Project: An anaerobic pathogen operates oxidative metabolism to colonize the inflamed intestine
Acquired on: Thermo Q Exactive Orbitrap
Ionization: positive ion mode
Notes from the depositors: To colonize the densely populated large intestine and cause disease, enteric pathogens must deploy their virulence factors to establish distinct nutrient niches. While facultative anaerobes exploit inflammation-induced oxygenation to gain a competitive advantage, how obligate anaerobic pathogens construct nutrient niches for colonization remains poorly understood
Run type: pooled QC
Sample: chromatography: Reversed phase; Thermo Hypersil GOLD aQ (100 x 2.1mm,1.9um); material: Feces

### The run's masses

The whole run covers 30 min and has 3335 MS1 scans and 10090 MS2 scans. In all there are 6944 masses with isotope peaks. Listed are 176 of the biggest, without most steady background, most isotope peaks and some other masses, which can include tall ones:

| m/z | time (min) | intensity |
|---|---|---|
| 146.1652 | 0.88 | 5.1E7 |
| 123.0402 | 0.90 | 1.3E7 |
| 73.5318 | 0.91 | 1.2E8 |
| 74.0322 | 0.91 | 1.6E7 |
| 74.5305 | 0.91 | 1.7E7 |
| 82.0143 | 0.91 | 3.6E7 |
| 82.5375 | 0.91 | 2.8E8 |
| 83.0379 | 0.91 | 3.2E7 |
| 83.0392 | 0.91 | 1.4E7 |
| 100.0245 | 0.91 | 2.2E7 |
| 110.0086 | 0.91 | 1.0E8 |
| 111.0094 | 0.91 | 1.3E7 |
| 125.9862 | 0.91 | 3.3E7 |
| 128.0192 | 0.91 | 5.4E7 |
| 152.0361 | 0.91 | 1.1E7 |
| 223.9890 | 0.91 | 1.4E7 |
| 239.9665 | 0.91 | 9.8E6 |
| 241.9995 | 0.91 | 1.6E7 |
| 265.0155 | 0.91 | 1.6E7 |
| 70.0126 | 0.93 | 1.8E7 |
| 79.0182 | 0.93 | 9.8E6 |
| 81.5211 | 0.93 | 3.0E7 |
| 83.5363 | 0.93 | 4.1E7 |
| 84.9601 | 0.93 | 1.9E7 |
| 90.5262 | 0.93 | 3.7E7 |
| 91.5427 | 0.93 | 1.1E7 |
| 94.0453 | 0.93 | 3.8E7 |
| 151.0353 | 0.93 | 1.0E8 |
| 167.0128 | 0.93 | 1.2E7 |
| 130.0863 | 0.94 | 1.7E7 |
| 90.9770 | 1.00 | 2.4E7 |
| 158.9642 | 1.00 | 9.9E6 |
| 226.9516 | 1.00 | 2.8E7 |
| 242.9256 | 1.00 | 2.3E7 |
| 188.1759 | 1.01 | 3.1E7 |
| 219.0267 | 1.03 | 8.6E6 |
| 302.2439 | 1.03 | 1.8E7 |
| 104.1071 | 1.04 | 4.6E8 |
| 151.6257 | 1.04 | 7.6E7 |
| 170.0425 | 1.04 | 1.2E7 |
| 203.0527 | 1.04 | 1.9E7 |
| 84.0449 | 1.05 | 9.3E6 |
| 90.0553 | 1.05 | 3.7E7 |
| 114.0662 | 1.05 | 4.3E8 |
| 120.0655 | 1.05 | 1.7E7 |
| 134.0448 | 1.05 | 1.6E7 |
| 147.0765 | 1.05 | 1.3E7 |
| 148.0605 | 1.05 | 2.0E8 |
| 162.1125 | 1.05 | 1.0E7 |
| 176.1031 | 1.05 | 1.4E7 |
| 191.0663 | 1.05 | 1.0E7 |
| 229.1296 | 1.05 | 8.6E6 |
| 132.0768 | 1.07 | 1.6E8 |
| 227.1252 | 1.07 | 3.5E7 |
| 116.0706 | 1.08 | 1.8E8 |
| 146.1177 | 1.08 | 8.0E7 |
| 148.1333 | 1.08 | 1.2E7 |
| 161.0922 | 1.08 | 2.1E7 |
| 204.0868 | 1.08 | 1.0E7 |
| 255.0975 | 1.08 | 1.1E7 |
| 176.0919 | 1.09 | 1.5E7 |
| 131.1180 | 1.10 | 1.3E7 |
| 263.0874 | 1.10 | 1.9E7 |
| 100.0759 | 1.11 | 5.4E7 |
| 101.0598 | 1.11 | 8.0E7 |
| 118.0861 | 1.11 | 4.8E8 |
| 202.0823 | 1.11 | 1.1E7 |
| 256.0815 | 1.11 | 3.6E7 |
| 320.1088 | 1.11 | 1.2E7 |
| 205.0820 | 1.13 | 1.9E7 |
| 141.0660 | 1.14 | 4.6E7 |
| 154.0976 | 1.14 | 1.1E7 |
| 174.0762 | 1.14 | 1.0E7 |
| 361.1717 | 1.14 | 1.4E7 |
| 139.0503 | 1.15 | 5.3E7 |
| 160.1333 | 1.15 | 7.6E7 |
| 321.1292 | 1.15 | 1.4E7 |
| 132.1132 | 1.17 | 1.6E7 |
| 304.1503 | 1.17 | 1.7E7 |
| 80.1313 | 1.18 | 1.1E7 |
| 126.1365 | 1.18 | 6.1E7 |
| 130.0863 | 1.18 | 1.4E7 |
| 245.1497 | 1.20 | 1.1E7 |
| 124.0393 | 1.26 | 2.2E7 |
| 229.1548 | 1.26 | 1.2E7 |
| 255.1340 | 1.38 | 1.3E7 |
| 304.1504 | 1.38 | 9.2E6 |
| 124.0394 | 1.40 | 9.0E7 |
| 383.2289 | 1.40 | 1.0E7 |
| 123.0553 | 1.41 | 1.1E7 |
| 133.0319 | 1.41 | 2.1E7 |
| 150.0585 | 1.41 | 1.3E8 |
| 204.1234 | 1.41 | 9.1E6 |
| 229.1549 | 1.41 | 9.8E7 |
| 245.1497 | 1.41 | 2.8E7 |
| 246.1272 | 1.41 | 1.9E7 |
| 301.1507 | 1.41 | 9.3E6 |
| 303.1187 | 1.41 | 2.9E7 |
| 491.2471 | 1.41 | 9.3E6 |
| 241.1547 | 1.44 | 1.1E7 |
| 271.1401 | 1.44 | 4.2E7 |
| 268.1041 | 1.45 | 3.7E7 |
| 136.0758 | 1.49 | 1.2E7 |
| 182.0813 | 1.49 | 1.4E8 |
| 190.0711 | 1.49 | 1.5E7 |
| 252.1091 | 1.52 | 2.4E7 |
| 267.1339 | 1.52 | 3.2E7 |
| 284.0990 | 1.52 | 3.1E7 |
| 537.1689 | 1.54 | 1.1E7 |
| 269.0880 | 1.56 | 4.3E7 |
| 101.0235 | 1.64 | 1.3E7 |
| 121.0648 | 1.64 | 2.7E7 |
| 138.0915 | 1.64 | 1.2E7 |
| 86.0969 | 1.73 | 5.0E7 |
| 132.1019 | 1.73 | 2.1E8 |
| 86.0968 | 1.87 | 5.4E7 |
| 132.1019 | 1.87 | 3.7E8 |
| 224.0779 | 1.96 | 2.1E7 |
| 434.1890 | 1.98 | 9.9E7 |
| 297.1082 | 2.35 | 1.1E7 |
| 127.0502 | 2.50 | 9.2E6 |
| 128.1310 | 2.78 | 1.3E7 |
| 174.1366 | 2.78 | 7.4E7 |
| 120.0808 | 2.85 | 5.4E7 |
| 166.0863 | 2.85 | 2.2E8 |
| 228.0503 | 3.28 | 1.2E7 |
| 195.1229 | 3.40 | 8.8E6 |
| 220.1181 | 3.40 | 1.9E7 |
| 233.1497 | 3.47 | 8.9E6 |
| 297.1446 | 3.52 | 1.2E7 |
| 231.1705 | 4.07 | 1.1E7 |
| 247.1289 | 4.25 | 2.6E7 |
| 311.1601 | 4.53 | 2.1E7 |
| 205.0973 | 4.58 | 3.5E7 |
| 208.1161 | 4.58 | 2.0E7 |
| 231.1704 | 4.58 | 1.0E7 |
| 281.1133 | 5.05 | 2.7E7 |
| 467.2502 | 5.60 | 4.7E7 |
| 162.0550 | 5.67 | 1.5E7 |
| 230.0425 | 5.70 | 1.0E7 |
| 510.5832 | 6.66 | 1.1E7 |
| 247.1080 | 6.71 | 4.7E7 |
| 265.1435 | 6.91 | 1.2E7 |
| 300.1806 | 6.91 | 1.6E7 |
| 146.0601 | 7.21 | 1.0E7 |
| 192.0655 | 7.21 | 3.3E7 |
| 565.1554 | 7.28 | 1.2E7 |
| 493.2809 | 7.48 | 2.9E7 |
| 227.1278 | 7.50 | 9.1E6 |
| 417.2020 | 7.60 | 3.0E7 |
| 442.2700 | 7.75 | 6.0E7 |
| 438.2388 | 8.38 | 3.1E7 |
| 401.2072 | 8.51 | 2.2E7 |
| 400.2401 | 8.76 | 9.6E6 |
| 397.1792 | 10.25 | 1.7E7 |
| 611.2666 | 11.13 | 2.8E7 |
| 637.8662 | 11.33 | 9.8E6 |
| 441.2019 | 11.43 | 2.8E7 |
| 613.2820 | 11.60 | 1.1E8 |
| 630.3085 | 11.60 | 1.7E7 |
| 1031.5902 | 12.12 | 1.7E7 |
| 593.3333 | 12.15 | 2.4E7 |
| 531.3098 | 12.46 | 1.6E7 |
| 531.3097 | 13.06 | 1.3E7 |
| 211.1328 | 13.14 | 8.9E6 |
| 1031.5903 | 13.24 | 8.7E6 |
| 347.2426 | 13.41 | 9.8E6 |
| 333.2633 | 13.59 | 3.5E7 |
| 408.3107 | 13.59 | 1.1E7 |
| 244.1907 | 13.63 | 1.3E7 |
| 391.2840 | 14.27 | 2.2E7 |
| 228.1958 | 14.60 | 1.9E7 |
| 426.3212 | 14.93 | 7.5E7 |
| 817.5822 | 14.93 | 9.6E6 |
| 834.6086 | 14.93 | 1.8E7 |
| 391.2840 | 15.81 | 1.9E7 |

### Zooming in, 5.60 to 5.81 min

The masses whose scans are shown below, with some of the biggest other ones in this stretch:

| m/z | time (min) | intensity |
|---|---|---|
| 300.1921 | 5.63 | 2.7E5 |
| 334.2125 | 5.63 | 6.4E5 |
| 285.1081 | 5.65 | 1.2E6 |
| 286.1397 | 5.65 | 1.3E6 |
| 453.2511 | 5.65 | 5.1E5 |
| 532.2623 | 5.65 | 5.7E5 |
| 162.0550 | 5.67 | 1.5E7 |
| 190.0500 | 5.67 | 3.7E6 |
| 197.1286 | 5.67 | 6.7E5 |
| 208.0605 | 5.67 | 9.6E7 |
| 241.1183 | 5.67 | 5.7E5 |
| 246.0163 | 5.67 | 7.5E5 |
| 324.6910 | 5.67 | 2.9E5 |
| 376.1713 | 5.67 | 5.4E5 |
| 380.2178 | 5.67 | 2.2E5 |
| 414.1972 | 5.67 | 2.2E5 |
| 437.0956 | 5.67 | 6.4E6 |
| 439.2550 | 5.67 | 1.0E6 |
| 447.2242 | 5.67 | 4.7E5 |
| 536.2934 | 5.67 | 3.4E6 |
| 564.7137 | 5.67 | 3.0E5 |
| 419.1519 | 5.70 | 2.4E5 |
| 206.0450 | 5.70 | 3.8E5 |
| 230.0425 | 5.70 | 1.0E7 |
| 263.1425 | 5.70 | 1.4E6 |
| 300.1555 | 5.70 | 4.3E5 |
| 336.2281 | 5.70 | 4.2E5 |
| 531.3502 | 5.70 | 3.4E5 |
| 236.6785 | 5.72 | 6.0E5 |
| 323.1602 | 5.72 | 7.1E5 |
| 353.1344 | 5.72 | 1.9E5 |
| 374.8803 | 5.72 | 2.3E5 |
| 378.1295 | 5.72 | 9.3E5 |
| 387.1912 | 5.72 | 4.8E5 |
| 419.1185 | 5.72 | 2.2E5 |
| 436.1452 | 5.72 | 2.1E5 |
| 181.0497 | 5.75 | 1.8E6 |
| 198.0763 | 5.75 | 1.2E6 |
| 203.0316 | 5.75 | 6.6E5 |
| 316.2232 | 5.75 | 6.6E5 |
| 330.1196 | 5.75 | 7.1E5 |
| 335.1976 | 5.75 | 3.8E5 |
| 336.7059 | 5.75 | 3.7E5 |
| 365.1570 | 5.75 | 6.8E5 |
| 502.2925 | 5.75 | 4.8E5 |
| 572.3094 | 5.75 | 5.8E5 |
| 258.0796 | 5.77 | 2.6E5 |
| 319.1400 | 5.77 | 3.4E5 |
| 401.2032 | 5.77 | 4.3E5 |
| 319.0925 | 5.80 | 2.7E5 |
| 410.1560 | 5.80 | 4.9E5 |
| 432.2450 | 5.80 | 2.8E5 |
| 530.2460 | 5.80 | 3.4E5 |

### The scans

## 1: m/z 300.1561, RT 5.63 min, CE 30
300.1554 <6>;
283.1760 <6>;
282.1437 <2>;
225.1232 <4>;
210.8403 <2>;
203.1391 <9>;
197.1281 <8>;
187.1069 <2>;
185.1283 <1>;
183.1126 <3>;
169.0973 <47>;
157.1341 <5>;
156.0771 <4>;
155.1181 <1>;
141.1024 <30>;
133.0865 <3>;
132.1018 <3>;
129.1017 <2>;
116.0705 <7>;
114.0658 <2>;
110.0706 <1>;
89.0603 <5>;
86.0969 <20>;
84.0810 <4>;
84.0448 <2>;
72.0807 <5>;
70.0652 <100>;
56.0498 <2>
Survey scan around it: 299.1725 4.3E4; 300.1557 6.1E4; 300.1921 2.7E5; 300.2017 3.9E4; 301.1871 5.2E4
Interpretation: Tentative composition C13H22N3O5+. The spectrum may be mixed.
Annotated peaks:
70.0652 C4H8N+
72.0807 C4H10N+
84.0810 C5H10N+
86.0969 C5H12N+
89.0603 C4H9O2+
116.0705 C5H10NO2+
141.1024 C7H13N2O+
156.0771 C6H10N3O2+
157.1341 C8H17N2O+
169.0973 C8H13N2O2+
197.1281 C10H17N2O2+
203.1391 C9H19N2O3+ (loss of C4H3NO2)
225.1232 C11H17N2O3+ (loss of C2H5NO2)
300.1554 precursor

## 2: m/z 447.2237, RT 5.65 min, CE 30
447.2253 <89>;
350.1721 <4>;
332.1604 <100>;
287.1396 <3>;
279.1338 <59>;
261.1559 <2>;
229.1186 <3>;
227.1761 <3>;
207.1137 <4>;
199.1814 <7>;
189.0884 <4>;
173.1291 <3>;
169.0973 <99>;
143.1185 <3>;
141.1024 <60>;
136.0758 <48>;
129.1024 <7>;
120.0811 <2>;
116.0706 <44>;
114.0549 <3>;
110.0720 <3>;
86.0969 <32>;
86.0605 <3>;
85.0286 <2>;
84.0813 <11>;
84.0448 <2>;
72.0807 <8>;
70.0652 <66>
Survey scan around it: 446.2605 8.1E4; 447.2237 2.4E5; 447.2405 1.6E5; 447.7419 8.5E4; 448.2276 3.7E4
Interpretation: Ion C22H31N4O6+, likely [M+H]+ of C22H30N4O6; structure open. The spectrum may be mixed.
Chance of each structure for C22H30N4O6 [M+H]+:
0.08 CC(NC(=O)C1CCCN1)C(=O)NC(Cc1ccc(O)cc1)C(=O)N1CCCC1C(=O)O (in silico)
0.07 CC(N)C(=O)N1CCCC1C(=O)NC(Cc1ccc(O)cc1)C(=O)N1CCCC1C(=O)O (in silico)
0.85 other
Annotated peaks:
70.0652 C4H8N+
72.0807 C4H10N+
84.0813 C5H10N+
86.0969 C5H12N+
116.0706 C5H10NO2+
129.1024 C6H13N2O+
136.0758 C8H10NO+
141.1024 C7H13N2O+
169.0973 C8H13N2O2+
199.1814 C11H23N2O+
207.1137 C11H15N2O2+
279.1338 C14H19N2O4+
332.1604 C17H22N3O4+
350.1721 C17H24N3O5+ (loss of C5H7NO)
447.2253 precursor

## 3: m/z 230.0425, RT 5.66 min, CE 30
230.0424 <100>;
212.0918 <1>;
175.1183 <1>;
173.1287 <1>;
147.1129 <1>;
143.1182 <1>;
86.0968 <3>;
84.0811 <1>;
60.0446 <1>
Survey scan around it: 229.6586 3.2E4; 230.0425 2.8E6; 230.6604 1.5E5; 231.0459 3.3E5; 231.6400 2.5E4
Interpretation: Ion formula C10H9NNaO4+; adduct and structure open. This ion alone may not settle the call.

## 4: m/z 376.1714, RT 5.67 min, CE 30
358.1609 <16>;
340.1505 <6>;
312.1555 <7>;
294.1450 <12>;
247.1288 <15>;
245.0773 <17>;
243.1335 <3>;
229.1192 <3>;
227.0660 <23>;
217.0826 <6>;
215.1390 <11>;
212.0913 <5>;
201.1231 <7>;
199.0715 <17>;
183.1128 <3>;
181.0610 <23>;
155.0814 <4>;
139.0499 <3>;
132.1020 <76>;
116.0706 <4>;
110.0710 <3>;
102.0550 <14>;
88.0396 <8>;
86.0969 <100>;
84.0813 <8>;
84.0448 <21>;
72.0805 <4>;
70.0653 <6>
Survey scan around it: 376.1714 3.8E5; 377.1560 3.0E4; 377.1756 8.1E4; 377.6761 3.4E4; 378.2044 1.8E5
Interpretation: Tentatively Glu-Asp-Ile, CCC(C)C(NC(=O)C(CC(=O)O)NC(=O)C(N)CCC(=O)O)C(=O)O or a related isomer (C15H25N3O8, [M+H]+).
Chance of each structure for C15H25N3O8 [M+H]+:
0.28 Glu-Asp-Ile, CCC(C)C(NC(=O)C(CC(=O)O)NC(=O)C(N)CCC(=O)O)C(=O)O
0.05 Glu-Asp-Leu, CC(C)CC(NC(=O)C(CC(=O)O)NC(=O)C(N)CCC(=O)O)C(=O)O
0.67 other
Annotated peaks:
70.0653 C4H8N+
84.0448 C4H6NO+
84.0813 C5H10N+
86.0969 C5H12N+
88.0396 C3H6NO2+
102.0550 C4H8NO2+
132.1020 C6H14NO2+
155.0814 C7H11N2O2+
181.0610 C8H9N2O3+
199.0715 C8H11N2O4+
201.1231 C9H17N2O3+
212.0913 C10H14NO4+
215.1390 C10H19N2O3+
217.0826 C8H13N2O5+
227.0660 C9H11N2O5+
245.0773 C9H13N2O6+
247.1288 C10H19N2O5+
294.1450 C14H20N3O4+
312.1555 C14H22N3O5+ (loss of CH2O2 + H2O)
340.1505 C15H22N3O6+ (loss of 2 H2O)
358.1609 C15H24N3O7+ (loss of H2O)

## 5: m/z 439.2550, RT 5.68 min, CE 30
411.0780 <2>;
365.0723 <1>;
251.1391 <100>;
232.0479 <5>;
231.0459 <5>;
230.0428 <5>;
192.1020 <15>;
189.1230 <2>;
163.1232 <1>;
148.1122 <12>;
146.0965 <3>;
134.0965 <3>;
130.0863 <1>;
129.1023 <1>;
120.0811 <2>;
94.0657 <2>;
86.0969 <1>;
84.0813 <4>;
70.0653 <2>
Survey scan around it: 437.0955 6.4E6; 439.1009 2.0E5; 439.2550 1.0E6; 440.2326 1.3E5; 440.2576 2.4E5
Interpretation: Formula candidates: C21H35N4O6+, score 0.62. If right, neutral C21H34N4O6, [M+H]+. Assuming C21H35N4O6+: assigned product ions: 251.1391 C13H19N2O3+, 192.1020 C11H14NO2+, 148.1122 C10H14N+.

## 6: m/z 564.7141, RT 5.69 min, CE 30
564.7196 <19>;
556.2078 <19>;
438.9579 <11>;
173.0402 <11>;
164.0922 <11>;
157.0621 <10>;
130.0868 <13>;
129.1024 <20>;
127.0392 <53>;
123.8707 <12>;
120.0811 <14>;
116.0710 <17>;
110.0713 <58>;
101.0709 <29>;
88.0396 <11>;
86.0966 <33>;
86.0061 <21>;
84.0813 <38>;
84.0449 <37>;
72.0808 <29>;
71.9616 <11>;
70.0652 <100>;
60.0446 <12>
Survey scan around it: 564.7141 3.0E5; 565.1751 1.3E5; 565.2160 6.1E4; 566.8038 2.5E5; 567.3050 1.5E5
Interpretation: Fragments with one fitting formula: 164.0922 C6H14NO4+, 130.0868 C6H12NO2+, 129.1024 C6H13N2O+, 127.0392 C6H7O3+, 120.0811 C8H10N+, 116.0710 C5H10NO2+, 110.0713 C5H8N3+, 101.0709 C4H9N2O+, 88.0396 C3H6NO2+, 86.0966 C5H12N+, 84.0813 C5H10N+, 84.0449 C4H6NO+, 72.0808 C4H10N+, 70.0652 C4H8N+, 60.0446 C2H6NO+. Often a marker: 110.0713 (histidine immonium), 86.0966 (leucine or isoleucine immonium), 84.0813 (lysine or pipecolate immonium); isomers are possible.

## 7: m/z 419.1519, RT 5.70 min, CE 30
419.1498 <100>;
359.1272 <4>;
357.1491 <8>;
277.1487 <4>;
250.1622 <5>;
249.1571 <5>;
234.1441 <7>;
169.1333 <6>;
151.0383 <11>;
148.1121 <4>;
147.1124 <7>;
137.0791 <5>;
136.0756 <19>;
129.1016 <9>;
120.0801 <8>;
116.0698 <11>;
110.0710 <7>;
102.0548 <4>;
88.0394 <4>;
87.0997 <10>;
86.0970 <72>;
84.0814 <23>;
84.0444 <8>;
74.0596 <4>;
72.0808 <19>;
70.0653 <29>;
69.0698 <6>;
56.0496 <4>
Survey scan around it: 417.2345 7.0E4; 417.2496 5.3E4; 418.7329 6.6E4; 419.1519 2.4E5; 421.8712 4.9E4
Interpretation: Fragments with one fitting formula: 169.1333 C9H17N2O+, 148.1121 C10H14N+, 147.1124 C6H15N2O2+, 136.0756 C8H10NO+, 110.0710 C5H8N3+, 102.0548 C4H8NO2+, 88.0394 C3H6NO2+, 86.0970 C5H12N+, 84.0814 C5H10N+, 84.0444 C4H6NO+, 74.0596 C3H8NO+, 72.0808 C4H10N+, 70.0653 C4H8N+, 69.0698 C5H9+, 56.0496 C3H6N+. Often a marker: 136.0756 (tyrosine immonium), 86.0970 (leucine or isoleucine immonium), 84.0814 (lysine or pipecolate immonium); isomers are possible. Formula candidates: C14H23N6O9+, score 0.31.

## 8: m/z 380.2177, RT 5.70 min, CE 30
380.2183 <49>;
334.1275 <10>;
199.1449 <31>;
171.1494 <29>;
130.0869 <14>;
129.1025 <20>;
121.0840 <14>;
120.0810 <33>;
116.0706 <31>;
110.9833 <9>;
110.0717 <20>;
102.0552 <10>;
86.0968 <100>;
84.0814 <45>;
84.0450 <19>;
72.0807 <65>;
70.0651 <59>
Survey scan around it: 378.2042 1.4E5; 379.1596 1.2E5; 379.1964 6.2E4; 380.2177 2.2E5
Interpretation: Tentatively Val-Val-Tyr, CC(C)C(N)C(=O)NC(C(=O)NC(Cc1ccc(O)cc1)C(=O)O)C(C)C or a related isomer (C19H29N3O5, [M+H]+). Likely class: Polypeptides. A better scan would help confirm this.
Annotated peaks:
70.0651 C4H8N+
72.0807 C4H10N+
84.0450 C4H6NO+
84.0814 C5H10N+
86.0968 C5H12N+
102.0552 C4H8NO2+
110.0717 C5H8N3+
116.0706 C5H10NO2+
120.0810 C8H10N+
129.1025 C6H13N2O+
130.0869 C6H12NO2+
171.1494 C9H19N2O+
199.1449 C10H19N2O2+
380.2183 precursor

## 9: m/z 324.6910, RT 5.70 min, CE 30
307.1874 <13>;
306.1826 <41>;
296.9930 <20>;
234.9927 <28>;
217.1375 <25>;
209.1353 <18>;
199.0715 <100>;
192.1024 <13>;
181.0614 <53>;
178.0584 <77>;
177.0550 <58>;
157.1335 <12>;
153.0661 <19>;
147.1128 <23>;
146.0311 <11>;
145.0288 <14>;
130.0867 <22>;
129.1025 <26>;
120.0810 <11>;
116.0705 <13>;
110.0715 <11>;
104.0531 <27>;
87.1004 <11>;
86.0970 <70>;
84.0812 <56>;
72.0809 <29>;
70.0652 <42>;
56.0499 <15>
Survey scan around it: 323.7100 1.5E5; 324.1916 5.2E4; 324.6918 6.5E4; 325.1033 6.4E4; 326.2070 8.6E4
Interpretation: Fragments with one fitting formula: 120.0810 C8H10N+, 116.0705 C5H10NO2+, 110.0715 C5H8N3+, 86.0970 C5H12N+, 84.0812 C5H10N+, 72.0809 C4H10N+, 70.0652 C4H8N+, 56.0499 C3H6N+. Often a marker: 86.0970 (leucine or isoleucine immonium), 84.0812 (lysine or pipecolate immonium), 70.0652 (proline immonium); isomers are possible. The spectrum may be mixed.

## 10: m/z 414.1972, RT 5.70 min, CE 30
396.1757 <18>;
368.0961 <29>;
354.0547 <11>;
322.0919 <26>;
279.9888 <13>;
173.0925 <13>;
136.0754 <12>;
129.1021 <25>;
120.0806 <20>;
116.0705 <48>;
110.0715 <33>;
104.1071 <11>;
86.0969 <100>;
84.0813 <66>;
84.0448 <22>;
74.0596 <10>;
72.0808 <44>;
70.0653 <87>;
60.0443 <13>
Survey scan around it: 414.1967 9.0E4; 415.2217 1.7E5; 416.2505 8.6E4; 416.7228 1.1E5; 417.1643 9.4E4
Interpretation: Fragments with one fitting formula: 173.0925 C7H13N2O3+, 136.0754 C8H10NO+, 129.1021 C6H13N2O+, 120.0806 C8H10N+, 116.0705 C5H10NO2+, 110.0715 C5H8N3+, 104.1071 C5H14NO+, 86.0969 C5H12N+, 84.0813 C5H10N+, 84.0448 C4H6NO+, 74.0596 C3H8NO+, 72.0808 C4H10N+, 70.0653 C4H8N+, 60.0443 C2H6NO+. Often a marker: 120.0806 (phenylalanine immonium), 110.0715 (histidine immonium), 86.0969 (leucine or isoleucine immonium); isomers are possible.

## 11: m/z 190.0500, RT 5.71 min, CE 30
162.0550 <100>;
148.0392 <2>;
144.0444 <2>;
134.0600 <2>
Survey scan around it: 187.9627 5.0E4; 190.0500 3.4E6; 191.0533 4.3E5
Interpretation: Ion C10H8NO3+, likely [M+H]+ of C10H7NO3; structure open.
Chance of each structure for C10H7NO3 [M+H]+:
0.36 Kynurenic acid, O=C(O)c1cc(=O)c2ccccc2[nH]1
0.09 8-hydroxy-2-quinolinecarboxylic acid, O=C(O)c1ccc2cccc(O)c2n1
0.55 other
Annotated peaks:
162.0550 C9H8NO2+ (loss of CO)

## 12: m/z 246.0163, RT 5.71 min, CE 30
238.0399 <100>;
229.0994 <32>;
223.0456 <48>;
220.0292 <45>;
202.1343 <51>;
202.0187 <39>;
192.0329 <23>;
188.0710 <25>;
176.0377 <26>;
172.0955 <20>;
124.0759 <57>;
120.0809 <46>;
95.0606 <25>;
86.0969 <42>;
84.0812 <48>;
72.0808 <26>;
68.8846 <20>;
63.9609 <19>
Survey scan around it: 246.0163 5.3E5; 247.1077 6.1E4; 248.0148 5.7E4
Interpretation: Appears at about the same time as scan 3, and together they fit one molecule, C10H9NO4, as [M+Na]+ there and [M+K]+ here. The ion is then C10H9KNO4+.

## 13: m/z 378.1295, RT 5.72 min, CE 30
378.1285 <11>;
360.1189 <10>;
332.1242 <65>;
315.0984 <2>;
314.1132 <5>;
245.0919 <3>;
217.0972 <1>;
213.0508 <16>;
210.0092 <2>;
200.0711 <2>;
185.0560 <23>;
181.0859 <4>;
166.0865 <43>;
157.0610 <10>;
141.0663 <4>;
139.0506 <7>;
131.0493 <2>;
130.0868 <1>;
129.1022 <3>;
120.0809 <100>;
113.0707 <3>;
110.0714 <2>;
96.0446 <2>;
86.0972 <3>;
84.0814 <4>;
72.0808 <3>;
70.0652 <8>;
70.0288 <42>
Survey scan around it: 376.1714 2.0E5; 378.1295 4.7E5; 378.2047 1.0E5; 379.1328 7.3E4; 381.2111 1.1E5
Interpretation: Tentative composition C17H20N3O7+.
Annotated peaks:
70.0288 C3H4NO+
70.0652 C4H8N+
120.0809 C8H10N+
139.0506 C6H7N2O2+
141.0663 C6H9N2O2+
157.0610 C6H9N2O3+
166.0865 C9H12NO2+
181.0859 C10H13O3+
185.0560 C7H9N2O4+
213.0508 C8H9N2O5+
314.1132 C16H16N3O4+ (loss of CH2O2 + H2O)
332.1242 C16H18N3O5+ (loss of CH2O2)
360.1189 C17H18N3O6+ (loss of H2O)
378.1285 precursor

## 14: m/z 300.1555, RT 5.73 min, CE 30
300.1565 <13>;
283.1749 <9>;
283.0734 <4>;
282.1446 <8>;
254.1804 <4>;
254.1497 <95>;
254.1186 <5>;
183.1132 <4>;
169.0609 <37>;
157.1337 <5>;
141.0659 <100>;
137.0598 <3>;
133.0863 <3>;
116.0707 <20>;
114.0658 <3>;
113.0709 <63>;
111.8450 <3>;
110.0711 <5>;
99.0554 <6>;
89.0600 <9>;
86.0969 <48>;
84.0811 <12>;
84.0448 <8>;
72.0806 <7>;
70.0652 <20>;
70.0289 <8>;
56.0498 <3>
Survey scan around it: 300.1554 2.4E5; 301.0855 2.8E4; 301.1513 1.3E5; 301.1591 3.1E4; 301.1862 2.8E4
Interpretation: Ion formula C13H22N3O5+; adduct and structure open.
Annotated peaks:
70.0289 C3H4NO+
70.0652 C4H8N+
72.0806 C4H10N+
84.0448 C4H6NO+
84.0811 C5H10N+
86.0969 C5H12N+
89.0600 C4H9O2+
99.0554 C4H7N2O+
110.0711 C5H8N3+
113.0709 C5H9N2O+
116.0707 C5H10NO2+
141.0659 C6H9N2O2+
157.1337 C8H17N2O+
169.0609 C7H9N2O3+
183.1132 C9H15N2O2+
254.1497 C12H20N3O3+ (loss of CH2O2)
282.1446 C13H20N3O4+ (loss of H2O)
300.1565 precursor

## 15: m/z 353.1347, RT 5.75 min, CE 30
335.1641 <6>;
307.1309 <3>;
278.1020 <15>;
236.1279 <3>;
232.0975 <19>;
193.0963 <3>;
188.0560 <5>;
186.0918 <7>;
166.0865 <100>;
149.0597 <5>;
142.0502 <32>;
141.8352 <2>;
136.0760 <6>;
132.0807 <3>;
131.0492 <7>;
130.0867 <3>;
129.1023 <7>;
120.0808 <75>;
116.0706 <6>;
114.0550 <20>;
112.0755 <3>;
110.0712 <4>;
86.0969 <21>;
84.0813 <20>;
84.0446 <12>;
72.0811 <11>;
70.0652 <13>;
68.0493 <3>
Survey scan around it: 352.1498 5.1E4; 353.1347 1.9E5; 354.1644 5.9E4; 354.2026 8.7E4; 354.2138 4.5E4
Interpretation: Ion C16H21N2O7+, likely [M+H]+ of C16H20N2O7; structure open.
Annotated peaks:
70.0652 C4H8N+
72.0811 C4H10N+
84.0446 C4H6NO+
84.0813 C5H10N+
86.0969 C5H12N+
114.0550 C5H8NO2+
116.0706 C5H10NO2+
120.0808 C8H10N+
129.1023 C6H13N2O+
131.0492 C9H7O+
136.0760 C8H10NO+
142.0502 C6H8NO3+
149.0597 C9H9O2+
166.0865 C9H12NO2+
186.0918 C12H12NO+
188.0560 C7H10NO5+
232.0975 C13H14NO3+
278.1020 C14H16NO5+ (loss of C2H5NO2)

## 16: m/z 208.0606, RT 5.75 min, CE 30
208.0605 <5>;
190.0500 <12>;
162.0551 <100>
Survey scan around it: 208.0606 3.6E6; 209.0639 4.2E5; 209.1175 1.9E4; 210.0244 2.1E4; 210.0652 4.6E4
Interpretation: Elutes with scan 3, and the two masses fit one molecule, C10H9NO4, as [M+Na]+ there and [M+H]+ here. The ion is then C10H10NO4+.
Annotated peaks:
162.0551 C9H8NO2+ (loss of CH2O2)
190.0500 C10H8NO3+ (loss of H2O)
208.0605 precursor

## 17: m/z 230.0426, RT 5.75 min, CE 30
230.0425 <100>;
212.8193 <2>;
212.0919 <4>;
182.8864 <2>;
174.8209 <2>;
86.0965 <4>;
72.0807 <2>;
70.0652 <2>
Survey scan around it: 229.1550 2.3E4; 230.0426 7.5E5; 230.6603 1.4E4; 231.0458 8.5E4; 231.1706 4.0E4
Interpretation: Ion formula C10H9NNaO4+; adduct and structure open. This ion alone may not settle the call.

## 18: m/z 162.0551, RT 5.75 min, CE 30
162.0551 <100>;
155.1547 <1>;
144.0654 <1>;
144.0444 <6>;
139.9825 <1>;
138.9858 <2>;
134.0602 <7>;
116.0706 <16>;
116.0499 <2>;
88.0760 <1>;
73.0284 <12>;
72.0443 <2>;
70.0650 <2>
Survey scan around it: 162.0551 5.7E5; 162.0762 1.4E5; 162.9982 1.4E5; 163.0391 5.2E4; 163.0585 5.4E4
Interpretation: Elutes with scan 16, which has this ion among its fragments, so it may be a piece formed before the scan. Without that clue: Ion C9H8NO2+, likely [M+H]+ of C9H7NO2; structure open.
Chance of each structure for C9H7NO2 [M+H]+:
0.23 2,4-Quinolinediol, Oc1cc(O)c2ccccc2n1
0.07 Quinoline-4,8-diol, Oc1ccnc2c(O)cccc12
0.06 2,8-Quinolinediol, O=c1ccc2cccc(O)c2[nH]1
0.64 other
Annotated peaks:
73.0284 C3H5O2+ (loss of C6H3N)
116.0499 C8H6N+ (loss of CH2O2)
134.0602 C8H8NO+ (loss of CO)
144.0444 C9H6NO+ (loss of H2O)
162.0551 precursor

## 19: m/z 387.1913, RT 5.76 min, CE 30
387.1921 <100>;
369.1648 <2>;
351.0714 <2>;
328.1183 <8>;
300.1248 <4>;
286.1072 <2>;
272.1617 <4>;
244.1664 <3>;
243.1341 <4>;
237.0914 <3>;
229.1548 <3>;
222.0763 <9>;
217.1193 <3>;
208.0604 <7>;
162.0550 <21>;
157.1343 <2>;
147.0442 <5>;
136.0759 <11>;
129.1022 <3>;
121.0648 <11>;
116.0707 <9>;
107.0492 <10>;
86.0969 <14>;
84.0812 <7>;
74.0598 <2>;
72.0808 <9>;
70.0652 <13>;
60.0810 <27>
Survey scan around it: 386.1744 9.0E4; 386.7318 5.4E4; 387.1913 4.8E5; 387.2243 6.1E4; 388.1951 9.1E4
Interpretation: Ion C21H27N2O5+, likely [M]+ of C21H27N2O5; structure open.
Chance of each structure for C21H27N2O5 [M]+:
0.22 C[N+](C)(C)C(Cc1ccc(O)cc1)C(=O)NC(Cc1ccc(O)cc1)C(=O)O (in silico)
0.78 other
Annotated peaks:
60.0810 C3H10N+
70.0652 C4H8N+
72.0808 C4H10N+
74.0598 C3H8NO+
84.0812 C5H10N+
86.0969 C5H12N+
107.0492 C7H7O+
116.0707 C5H10NO2+
121.0648 C8H9O+
129.1022 C6H13N2O+
136.0759 C8H10NO+
147.0442 C9H7O2+
157.1343 C8H17N2O+
162.0550 C9H8NO2+
208.0604 C10H10NO4+
217.1193 C9H17N2O4+
222.0763 C11H12NO4+
229.1548 C11H21N2O3+
237.0914 C16H13O2+
243.1341 C11H19N2O4+
286.1072 C16H16NO4+
328.1183 C18H18NO5+ (loss of C3H9N)
387.1921 precursor

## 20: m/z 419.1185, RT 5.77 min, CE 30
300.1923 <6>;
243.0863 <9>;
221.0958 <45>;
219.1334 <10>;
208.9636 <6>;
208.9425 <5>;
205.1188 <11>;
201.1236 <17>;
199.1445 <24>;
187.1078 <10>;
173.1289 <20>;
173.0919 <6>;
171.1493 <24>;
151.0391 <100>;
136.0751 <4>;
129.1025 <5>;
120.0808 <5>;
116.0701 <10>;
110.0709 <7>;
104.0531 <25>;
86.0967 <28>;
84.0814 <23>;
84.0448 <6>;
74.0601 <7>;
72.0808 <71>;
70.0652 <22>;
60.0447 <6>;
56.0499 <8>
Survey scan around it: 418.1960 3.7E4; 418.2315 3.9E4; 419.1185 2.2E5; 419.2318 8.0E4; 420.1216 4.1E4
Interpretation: Fragments with one fitting formula: 173.1289 C8H17N2O2+, 173.0919 C7H13N2O3+, 171.1493 C9H19N2O+, 129.1025 C6H13N2O+, 110.0709 C5H8N3+, 86.0967 C5H12N+, 84.0814 C5H10N+, 84.0448 C4H6NO+, 74.0601 C3H8NO+, 72.0808 C4H10N+, 70.0652 C4H8N+, 60.0447 C2H6NO+, 56.0499 C3H6N+. Often a marker: 86.0967 (leucine or isoleucine immonium), 84.0814 (lysine or pipecolate immonium), 70.0652 (proline immonium); isomers are possible.

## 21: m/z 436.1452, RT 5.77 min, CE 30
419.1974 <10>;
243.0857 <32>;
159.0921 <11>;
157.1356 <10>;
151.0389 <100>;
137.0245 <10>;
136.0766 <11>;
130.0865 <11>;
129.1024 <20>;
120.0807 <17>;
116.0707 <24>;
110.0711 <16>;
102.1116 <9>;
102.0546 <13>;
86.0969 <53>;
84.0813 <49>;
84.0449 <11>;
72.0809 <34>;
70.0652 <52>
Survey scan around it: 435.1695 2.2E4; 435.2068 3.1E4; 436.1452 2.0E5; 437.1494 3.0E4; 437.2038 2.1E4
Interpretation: Ion formula C17H26NO12+; adduct and structure open.
Annotated peaks:
151.0389 C8H7O3+
243.0857 C11H15O6+

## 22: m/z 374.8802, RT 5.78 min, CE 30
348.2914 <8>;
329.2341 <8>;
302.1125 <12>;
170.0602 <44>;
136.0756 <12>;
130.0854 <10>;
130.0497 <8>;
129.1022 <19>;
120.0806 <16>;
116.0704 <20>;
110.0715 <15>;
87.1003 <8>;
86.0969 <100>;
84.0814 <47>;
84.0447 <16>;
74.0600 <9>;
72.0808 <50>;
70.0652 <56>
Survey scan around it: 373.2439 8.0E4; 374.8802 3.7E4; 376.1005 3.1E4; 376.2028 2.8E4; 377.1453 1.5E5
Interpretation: Fragments with one fitting formula: 136.0756 C8H10NO+, 130.0497 C5H8NO3+, 129.1022 C6H13N2O+, 120.0806 C8H10N+, 116.0704 C5H10NO2+, 110.0715 C5H8N3+, 86.0969 C5H12N+, 84.0814 C5H10N+, 84.0447 C4H6NO+, 74.0600 C3H8NO+, 72.0808 C4H10N+, 70.0652 C4H8N+. Often a marker: 120.0806 (phenylalanine immonium), 86.0969 (leucine or isoleucine immonium), 84.0814 (lysine or pipecolate immonium); isomers are possible.

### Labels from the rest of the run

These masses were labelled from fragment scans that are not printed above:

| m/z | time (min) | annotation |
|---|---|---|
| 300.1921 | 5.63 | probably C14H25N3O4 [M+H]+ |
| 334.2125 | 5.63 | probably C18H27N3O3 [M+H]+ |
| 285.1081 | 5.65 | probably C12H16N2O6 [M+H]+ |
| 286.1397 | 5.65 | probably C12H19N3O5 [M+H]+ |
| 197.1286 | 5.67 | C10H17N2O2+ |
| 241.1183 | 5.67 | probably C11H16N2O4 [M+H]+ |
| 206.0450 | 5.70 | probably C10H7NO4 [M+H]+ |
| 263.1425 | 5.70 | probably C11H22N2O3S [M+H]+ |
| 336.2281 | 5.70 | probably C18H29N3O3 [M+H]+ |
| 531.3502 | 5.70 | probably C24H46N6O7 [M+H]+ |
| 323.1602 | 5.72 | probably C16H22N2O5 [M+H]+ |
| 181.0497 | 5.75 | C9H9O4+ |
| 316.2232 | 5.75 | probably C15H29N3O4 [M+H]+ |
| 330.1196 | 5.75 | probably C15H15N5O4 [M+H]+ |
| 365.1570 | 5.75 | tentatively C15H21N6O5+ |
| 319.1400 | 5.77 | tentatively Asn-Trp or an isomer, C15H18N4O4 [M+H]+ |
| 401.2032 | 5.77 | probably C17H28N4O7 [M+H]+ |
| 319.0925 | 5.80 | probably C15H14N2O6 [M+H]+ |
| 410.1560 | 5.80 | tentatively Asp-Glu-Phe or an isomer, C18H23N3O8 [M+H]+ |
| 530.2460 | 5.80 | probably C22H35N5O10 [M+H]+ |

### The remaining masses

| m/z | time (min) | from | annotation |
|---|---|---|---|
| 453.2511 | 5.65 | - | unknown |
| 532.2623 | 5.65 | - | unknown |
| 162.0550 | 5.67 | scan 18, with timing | C9H8NO2+, probably an in-source fragment of the molecule that gives 208.0605 (C10H9NO4) |
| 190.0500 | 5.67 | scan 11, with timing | probably [M+H-H2O]+ of the molecule that gives 208.0605 (C10H9NO4) |
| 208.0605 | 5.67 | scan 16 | probably C10H9NO4 [M+H]+ |
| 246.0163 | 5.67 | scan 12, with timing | probably [M+K]+ of the molecule that gives 208.0605 (C10H9NO4) |
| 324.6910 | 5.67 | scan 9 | unknown |
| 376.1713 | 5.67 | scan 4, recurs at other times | tentatively Glu-Asp-Ile or an isomer, C15H25N3O8 [M+H]+ (perhaps background, or a peak's tail) |
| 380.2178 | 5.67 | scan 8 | tentatively Val-Val-Tyr or an isomer, C19H29N3O5 [M+H]+ |
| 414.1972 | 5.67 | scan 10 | unknown |
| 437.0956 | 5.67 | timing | probably [2M+Na]+ of the molecule that gives 208.0605 (C10H9NO4) |
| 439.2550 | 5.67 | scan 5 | unknown |
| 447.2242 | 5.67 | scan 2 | probably C22H30N4O6 [M+H]+ (the spectrum may be mixed) |
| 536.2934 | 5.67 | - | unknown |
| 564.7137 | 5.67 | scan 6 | unknown |
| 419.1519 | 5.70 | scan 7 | unknown |
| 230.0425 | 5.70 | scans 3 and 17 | probably C10H9NNaO4+ |
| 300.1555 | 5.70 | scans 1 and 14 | tentatively C13H22N3O5+ (the spectrum may be mixed) |
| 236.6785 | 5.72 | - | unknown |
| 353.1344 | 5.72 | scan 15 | probably C16H20N2O7 [M+H]+ |
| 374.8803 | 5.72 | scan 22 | unknown |
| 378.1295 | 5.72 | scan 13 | tentatively C17H20N3O7+ |
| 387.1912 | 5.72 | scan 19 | probably C21H27N2O5 [M]+ |
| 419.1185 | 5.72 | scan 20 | unknown |
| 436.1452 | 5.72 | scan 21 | C17H26NO12+ |
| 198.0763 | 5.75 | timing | probably [M+NH4]+ of the molecule that gives 181.0497 (C9H8O4) |
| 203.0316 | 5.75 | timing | probably [M+Na]+ of the molecule that gives 181.0497 (C9H8O4) |
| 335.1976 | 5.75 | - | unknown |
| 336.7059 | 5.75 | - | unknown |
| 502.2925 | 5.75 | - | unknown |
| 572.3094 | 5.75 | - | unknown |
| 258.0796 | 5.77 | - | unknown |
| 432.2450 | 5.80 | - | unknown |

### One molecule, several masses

- At 5.67 min, 5 masses probably come from one molecule, C10H9NO4: 208.0605 [M+H]+, 246.0163 [M+K]+, 190.0500 [M+H-H2O]+, 437.0956 [2M+Na]+ and 162.0550 fragment.
- At 5.75 min, 3 masses probably come from one molecule, C9H8O4: 181.0497 [M+H]+, 203.0316 [M+Na]+ and 198.0763 [M+NH4]+.